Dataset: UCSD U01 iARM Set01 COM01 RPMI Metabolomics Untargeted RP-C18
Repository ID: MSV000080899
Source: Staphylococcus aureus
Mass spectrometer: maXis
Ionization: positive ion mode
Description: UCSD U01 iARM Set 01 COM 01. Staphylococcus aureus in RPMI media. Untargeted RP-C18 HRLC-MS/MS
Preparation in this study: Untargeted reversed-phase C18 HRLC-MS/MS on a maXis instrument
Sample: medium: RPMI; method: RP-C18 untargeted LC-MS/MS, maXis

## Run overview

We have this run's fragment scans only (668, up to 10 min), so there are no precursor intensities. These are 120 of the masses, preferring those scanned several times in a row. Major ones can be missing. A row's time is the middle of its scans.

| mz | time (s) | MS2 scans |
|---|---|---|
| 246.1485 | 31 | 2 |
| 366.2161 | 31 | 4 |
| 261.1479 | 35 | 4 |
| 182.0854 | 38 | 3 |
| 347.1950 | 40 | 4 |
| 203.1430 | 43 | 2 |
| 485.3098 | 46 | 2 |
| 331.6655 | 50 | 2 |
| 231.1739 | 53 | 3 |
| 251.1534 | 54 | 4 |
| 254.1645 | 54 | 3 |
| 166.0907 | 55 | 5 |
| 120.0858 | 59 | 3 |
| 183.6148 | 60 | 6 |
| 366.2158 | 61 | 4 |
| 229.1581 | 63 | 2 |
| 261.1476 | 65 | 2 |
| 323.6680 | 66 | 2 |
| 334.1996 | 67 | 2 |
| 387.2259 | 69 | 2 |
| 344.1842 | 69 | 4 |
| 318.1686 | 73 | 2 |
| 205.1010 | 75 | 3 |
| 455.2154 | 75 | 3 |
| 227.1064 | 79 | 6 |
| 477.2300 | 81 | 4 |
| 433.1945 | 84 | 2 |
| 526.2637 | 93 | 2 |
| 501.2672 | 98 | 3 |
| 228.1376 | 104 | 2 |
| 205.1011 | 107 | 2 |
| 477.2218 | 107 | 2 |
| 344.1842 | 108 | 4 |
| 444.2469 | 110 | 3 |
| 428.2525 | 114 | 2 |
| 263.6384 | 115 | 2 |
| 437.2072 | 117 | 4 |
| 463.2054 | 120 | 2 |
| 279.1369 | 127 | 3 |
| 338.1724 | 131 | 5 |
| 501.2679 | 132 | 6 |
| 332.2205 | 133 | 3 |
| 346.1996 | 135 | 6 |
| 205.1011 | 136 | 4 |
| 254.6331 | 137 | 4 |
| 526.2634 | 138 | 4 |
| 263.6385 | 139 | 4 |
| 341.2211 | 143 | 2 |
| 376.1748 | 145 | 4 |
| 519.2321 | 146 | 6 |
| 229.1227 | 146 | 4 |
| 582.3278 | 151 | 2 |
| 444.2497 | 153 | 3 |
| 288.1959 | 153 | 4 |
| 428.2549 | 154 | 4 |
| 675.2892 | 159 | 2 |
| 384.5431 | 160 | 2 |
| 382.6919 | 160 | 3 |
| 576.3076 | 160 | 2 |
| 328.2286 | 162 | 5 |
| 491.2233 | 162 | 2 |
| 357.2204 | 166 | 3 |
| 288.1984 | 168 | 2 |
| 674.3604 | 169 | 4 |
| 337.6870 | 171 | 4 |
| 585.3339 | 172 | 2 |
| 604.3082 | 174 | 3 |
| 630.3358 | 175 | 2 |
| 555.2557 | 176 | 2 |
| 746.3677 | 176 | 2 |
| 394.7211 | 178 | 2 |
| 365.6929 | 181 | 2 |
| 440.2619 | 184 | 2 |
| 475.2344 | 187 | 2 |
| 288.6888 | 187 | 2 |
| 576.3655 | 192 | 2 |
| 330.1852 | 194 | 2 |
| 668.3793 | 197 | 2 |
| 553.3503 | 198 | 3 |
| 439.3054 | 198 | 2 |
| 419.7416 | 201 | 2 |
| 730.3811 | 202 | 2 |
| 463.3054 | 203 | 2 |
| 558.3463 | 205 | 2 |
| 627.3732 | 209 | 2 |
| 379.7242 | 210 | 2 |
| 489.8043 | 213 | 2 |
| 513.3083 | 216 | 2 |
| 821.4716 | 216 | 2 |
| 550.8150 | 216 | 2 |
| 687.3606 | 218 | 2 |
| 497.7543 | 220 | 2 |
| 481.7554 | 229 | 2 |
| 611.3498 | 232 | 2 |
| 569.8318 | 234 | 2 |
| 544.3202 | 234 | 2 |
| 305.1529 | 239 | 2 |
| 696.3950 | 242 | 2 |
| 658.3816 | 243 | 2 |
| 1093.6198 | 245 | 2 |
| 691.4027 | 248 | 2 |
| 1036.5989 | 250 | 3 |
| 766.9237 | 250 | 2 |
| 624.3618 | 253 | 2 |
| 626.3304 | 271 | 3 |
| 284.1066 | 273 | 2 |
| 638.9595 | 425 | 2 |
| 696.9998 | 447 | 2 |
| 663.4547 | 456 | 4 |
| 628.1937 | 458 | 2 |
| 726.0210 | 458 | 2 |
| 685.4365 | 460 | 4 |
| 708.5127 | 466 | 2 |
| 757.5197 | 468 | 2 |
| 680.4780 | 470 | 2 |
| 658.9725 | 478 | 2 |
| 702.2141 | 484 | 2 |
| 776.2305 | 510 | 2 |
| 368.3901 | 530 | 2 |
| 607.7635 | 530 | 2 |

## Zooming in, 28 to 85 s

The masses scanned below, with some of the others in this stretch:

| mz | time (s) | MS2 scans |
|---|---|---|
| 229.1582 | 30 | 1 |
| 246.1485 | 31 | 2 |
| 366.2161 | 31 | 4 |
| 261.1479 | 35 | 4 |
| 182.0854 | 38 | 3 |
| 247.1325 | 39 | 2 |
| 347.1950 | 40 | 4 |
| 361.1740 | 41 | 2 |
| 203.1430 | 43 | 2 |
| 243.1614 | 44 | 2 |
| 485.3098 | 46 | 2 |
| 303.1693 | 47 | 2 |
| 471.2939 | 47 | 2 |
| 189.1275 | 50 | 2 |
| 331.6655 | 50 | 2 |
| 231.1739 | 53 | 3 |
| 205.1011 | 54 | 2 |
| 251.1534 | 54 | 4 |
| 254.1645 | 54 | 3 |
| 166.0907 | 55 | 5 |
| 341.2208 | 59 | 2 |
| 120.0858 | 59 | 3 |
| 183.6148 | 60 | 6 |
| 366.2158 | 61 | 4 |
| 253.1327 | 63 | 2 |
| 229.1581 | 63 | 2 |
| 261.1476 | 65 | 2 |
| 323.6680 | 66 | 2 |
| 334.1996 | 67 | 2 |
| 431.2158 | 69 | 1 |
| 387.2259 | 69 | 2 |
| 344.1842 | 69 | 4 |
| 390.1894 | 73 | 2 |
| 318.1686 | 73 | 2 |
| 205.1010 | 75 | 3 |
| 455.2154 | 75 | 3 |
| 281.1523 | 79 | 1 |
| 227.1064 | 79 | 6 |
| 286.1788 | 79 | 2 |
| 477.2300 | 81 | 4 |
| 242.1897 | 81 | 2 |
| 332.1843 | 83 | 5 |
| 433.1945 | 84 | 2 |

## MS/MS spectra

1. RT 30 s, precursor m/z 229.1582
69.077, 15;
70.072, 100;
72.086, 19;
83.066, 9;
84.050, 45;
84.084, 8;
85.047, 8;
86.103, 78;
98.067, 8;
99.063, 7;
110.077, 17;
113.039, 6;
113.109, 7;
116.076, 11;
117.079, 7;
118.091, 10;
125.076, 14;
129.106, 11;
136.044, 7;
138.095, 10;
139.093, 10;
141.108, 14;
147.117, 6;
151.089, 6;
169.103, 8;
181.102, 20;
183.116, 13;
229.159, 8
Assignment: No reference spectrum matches. No confident formula. Neutral losses: C2H6O to 183.116.

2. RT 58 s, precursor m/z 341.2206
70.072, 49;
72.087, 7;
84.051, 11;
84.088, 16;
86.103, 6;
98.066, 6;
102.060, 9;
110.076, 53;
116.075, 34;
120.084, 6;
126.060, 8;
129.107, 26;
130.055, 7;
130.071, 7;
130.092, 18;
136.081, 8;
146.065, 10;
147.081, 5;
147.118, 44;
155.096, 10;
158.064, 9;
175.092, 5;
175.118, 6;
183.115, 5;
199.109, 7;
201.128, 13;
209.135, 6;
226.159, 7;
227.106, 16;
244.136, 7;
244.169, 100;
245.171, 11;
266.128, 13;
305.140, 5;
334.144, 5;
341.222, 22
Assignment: Likely prolylprolyllysine, NCCCCC(NC(=O)C1CCCN1C(=O)C1CCCN1)C(=O)O or a close isomer (C16H28N4O4, [M+H]+).

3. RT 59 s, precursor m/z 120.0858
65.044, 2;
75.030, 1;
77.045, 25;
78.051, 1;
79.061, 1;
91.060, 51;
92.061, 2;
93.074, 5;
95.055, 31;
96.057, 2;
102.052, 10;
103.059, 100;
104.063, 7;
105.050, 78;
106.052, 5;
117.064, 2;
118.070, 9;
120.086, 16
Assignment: Ion formula probably C5H14NS+. The call may need more than this one scan. Some main peaks are unassigned, so the spectrum may be mixed.

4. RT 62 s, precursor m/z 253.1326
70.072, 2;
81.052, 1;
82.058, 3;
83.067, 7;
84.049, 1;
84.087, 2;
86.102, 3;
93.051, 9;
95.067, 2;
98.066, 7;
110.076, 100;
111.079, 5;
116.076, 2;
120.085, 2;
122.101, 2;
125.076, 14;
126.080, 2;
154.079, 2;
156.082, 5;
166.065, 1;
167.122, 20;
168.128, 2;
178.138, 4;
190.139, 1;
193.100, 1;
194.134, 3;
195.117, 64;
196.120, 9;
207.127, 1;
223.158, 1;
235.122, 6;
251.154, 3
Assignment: Ion formula probably C11H17N4O3+. The call may need more than this one scan. Some main peaks are unassigned, so the spectrum may be mixed.

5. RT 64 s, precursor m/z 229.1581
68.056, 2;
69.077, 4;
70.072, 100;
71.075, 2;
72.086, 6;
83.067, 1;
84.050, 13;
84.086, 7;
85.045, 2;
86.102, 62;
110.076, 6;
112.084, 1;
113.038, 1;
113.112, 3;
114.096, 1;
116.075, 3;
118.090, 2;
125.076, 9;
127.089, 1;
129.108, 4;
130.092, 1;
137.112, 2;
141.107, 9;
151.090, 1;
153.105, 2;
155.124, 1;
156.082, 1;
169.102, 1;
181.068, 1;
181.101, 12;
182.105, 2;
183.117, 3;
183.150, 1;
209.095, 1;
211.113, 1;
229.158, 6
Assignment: Ion formula probably C16H21O+. Possibly formed in the source. Some main peaks are unassigned, so the spectrum may be mixed.

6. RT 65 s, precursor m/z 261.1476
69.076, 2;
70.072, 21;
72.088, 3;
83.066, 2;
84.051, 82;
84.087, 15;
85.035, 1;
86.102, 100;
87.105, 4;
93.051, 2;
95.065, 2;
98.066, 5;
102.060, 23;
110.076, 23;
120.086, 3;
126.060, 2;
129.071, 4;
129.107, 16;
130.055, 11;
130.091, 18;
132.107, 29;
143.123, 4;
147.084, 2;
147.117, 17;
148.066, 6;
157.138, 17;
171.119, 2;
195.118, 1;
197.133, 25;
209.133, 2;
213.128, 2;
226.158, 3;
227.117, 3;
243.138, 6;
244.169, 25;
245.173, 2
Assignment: Ion formula probably C11H21N2O5+. The call may need more than this one scan. Some main peaks are unassigned, so the spectrum may be mixed.

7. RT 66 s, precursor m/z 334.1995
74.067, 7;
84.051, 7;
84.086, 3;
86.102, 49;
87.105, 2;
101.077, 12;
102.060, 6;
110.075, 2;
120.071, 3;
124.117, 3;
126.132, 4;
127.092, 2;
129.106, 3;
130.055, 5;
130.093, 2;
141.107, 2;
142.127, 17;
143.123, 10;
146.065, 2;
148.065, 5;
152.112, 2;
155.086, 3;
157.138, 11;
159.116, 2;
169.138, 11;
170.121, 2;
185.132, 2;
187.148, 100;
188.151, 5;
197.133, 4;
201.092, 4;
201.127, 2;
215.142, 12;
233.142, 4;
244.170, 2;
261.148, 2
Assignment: Likely formula C14H27N3O6 ([M+H]+, ion C14H28N3O6+). Some main peaks are unassigned, so the spectrum may be mixed.

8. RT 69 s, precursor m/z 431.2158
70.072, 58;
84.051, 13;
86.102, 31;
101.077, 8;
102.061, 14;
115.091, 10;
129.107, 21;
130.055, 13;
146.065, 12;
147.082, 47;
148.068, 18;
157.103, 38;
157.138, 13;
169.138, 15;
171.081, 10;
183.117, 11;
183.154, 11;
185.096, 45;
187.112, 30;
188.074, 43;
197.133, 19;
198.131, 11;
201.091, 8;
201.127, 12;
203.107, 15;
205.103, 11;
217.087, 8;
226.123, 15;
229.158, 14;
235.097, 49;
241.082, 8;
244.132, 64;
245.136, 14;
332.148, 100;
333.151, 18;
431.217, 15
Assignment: Likely formula C18H30N4O8 ([M+H]+, ion C18H31N4O8+). (p = 0.79).
Assigned peaks:
- 147.082 C10H11O+
- 157.103 C12H13+
- 171.081 C12H11O+
- 183.117 C14H15+
- 185.096 C13H13O+
- 187.112 C13H15O+
- 197.133 C15H17+
- 201.091 C13H13O2+
- 201.127 C14H17O+
- 203.107 C13H15O2+
- 205.103 C16H13+
- 217.087 C13H13O3+
- 226.123 C15H16NO+
- 229.158 C16H21O+
- 241.082 C10H13N2O5+
- 244.132 C15H18NO2+
- 431.217 C18H31N4O8+ (precursor)
Possible structures for C18H30N4O8 [M+H]+ (probability):
- 10% CC(C)C(N)C(=O)N1CCCC1C(=O)NC(CO)C(=O)NC(CCC(=O)O)C(=O)O (in silico)
- 90% not listed

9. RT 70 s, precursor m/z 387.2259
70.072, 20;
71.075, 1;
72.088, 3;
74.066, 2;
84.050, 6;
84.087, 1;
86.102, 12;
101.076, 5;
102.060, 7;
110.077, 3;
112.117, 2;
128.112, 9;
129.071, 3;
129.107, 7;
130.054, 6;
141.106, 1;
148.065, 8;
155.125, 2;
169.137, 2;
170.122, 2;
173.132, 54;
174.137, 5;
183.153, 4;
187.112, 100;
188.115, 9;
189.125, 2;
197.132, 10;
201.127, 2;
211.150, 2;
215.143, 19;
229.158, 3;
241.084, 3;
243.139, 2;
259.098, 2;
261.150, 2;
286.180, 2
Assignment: Ion formula probably C17H31N4O6+. The call may need more than this one scan. (p = 0.70).
Assigned peaks:
- 173.132 C13H17+
- 187.112 C13H15O+
- 197.132 C15H17+
- 215.143 C15H19O+
Possible structures for C17H30N4O6 [M+H]+ (probability):
- 5% CCC(C)C(NC(=O)C(N)CO)C(=O)N1CCCC1C(=O)NC(C)C(=O)O (in silico)
- 5% CC(C)CC(NC(=O)C(N)CO)C(=O)N1CCCC1C(=O)NC(C)C(=O)O (in silico)
- 90% not listed

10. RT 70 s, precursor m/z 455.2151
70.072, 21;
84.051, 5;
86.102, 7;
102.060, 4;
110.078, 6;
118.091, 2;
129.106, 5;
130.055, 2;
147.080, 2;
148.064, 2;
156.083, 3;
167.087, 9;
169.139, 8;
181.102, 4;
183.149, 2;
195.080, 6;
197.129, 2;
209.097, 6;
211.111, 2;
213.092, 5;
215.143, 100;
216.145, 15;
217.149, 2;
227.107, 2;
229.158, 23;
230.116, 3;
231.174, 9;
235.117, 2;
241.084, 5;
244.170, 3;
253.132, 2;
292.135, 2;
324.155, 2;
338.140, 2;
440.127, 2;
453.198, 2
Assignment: The ion is C20H31N4O8+. (p = 0.97). Likely class: Polypeptides. A better scan would help confirm this.
Assigned peaks:
- 167.087 C13H11+
- 195.080 C14H11O+
- 209.097 C15H13O+
- 213.092 C14H13O2+
- 215.143 C15H19O+
- 229.158 C16H21O+
- 231.174 C16H23O+

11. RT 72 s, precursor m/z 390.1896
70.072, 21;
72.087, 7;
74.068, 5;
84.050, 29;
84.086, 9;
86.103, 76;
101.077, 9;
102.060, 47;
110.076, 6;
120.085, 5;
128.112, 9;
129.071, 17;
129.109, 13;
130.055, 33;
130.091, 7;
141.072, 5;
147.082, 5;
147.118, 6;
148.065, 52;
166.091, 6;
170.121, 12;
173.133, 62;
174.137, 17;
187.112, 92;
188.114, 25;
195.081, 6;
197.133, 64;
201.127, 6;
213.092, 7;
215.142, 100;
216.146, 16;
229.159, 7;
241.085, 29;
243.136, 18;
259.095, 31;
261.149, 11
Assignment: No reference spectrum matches. No confident formula. Neutral losses: C5H7NO3 to 261.149, C8H13NO5 to 187.112.

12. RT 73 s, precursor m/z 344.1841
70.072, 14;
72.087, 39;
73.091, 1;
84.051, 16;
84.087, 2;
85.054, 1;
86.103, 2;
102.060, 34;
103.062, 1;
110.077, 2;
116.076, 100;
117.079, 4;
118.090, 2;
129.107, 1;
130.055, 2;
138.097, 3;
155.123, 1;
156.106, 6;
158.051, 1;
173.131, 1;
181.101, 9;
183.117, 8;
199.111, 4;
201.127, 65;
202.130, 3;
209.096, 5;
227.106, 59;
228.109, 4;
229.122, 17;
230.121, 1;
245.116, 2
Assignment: Ion formula probably C15H26N3O6+. Some main peaks are unassigned, so the spectrum may be mixed.

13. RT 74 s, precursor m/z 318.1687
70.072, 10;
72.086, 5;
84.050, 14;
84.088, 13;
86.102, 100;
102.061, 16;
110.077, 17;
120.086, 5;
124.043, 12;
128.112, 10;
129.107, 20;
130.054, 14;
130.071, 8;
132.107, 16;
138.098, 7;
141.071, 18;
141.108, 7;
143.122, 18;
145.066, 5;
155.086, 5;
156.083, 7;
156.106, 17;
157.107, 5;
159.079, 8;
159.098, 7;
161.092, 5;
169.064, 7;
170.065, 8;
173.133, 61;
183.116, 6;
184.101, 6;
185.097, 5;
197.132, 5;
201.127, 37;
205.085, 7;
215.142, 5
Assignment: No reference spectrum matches. No confident formula.

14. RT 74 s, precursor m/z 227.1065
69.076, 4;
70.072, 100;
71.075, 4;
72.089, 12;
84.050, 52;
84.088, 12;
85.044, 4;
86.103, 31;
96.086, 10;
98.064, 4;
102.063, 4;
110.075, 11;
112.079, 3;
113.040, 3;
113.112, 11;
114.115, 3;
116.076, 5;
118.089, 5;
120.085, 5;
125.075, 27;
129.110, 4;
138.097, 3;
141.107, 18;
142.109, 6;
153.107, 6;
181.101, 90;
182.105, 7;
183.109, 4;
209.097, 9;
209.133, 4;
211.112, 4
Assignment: Ion formula probably C15H15O2+. Possibly formed in the source. Some main peaks are unassigned, so the spectrum may be mixed.

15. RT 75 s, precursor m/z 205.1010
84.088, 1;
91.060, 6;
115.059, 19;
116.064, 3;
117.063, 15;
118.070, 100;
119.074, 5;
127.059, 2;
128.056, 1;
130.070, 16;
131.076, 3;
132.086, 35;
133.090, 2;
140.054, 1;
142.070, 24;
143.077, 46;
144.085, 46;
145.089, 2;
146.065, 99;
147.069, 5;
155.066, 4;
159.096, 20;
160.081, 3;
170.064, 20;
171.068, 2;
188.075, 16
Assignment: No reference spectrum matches. Formula candidates: C8H17N2O2S+, score 0.89. The first would be C8H16N2O2S as [M+H]+. If C8H17N2O2S+: fragment formulas: 188.075 C8H14NO2S+, 170.064 C8H12NOS+, 159.096 C7H15N2S+, 155.066 C7H11N2S+, 146.065 C6H12NOS+, 144.085 C7H14NS+, 142.070 C7H12NS+, 132.086 C6H14NS+, 130.070 C6H12NS+, 118.070 C5H12NS+, 115.059 C6H11S+. Neutral losses: NH3 to 188.075, H2O + NH3 to 170.064, CH2O2 to 159.096, C2H5NO2 to 130.070.

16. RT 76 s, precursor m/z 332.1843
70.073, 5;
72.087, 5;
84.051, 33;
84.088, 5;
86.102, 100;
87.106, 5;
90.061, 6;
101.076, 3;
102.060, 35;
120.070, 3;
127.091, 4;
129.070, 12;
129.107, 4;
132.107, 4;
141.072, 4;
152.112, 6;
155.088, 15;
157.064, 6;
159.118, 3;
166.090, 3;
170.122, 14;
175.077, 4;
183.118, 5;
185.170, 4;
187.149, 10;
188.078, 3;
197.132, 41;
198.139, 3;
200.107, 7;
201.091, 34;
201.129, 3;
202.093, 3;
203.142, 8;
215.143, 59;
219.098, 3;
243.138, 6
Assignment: Ion formula probably C14H26N3O6+. The call may need more than this one scan. Some main peaks are unassigned, so the spectrum may be mixed.

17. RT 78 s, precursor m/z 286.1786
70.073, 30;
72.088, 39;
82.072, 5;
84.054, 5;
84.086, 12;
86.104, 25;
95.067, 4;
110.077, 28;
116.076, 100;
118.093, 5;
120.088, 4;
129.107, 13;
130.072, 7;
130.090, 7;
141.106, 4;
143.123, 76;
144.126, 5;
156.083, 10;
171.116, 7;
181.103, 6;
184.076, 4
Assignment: Likely formula C13H23N3O4 ([M+H]+, ion C13H24N3O4+). Some main peaks are unassigned, so the spectrum may be mixed.

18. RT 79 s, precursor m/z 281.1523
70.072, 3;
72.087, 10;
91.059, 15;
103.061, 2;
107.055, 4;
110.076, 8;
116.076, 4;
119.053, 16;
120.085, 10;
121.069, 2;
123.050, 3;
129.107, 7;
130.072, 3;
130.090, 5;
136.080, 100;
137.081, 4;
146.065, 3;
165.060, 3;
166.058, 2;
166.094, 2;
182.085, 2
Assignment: Likely formula C14H20N2O4 ([M+H]+, ion C14H21N2O4+). Some main peaks are unassigned, so the spectrum may be mixed.

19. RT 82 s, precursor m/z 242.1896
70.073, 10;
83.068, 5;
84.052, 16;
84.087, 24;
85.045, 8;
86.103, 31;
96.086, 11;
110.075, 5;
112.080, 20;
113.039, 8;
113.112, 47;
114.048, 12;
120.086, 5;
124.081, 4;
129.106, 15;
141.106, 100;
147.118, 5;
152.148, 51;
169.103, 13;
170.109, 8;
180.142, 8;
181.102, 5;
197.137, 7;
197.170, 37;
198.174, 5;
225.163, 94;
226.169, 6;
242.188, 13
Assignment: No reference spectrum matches. No confident formula. Neutral losses: NH3 to 225.163.

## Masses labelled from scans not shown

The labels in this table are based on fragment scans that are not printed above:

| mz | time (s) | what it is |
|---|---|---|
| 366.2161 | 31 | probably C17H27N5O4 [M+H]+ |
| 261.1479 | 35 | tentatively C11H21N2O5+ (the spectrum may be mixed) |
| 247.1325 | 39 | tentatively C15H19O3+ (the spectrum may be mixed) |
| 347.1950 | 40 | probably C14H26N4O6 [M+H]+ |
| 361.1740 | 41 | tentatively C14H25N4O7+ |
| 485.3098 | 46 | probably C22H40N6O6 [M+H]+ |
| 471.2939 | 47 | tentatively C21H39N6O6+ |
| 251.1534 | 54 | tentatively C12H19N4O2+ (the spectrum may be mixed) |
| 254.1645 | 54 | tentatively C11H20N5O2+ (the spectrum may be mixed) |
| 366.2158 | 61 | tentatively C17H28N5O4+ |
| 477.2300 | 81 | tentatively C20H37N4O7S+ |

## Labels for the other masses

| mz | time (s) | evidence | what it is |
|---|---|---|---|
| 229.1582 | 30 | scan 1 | unassigned |
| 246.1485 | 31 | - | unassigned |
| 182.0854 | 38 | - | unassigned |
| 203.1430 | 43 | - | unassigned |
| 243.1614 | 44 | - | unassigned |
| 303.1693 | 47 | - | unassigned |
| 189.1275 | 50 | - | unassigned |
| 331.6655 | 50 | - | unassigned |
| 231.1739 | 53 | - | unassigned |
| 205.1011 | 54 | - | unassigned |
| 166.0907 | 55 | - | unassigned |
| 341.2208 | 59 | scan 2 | likely prolylprolyllysine or an isomer, C16H28N4O4 [M+H]+ |
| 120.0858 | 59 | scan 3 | tentatively C5H14NS+ (the spectrum may be mixed) |
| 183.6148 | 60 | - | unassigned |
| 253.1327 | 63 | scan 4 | tentatively C11H17N4O3+ (the spectrum may be mixed) |
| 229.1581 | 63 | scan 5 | tentatively C16H21O+ (the spectrum may be mixed) |
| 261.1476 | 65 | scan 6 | tentatively C11H21N2O5+ (the spectrum may be mixed) |
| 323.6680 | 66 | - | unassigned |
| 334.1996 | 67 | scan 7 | probably C14H27N3O6 [M+H]+ (the spectrum may be mixed) |
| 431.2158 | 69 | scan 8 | probably C18H30N4O8 [M+H]+ |
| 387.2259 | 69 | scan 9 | tentatively C17H31N4O6+ |
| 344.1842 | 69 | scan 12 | tentatively C15H26N3O6+ (the spectrum may be mixed) |
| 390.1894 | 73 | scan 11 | unassigned |
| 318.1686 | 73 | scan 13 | unassigned |
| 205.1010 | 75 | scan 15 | unassigned |
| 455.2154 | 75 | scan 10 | probably C20H31N4O8+ |
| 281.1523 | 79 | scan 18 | probably C14H20N2O4 [M+H]+ (the spectrum may be mixed) |
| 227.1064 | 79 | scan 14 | tentatively C15H15O2+ (the spectrum may be mixed) |
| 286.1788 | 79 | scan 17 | probably C13H23N3O4 [M+H]+ (the spectrum may be mixed) |
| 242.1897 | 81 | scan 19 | unassigned |
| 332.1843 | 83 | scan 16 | tentatively C14H26N3O6+ (the spectrum may be mixed) |
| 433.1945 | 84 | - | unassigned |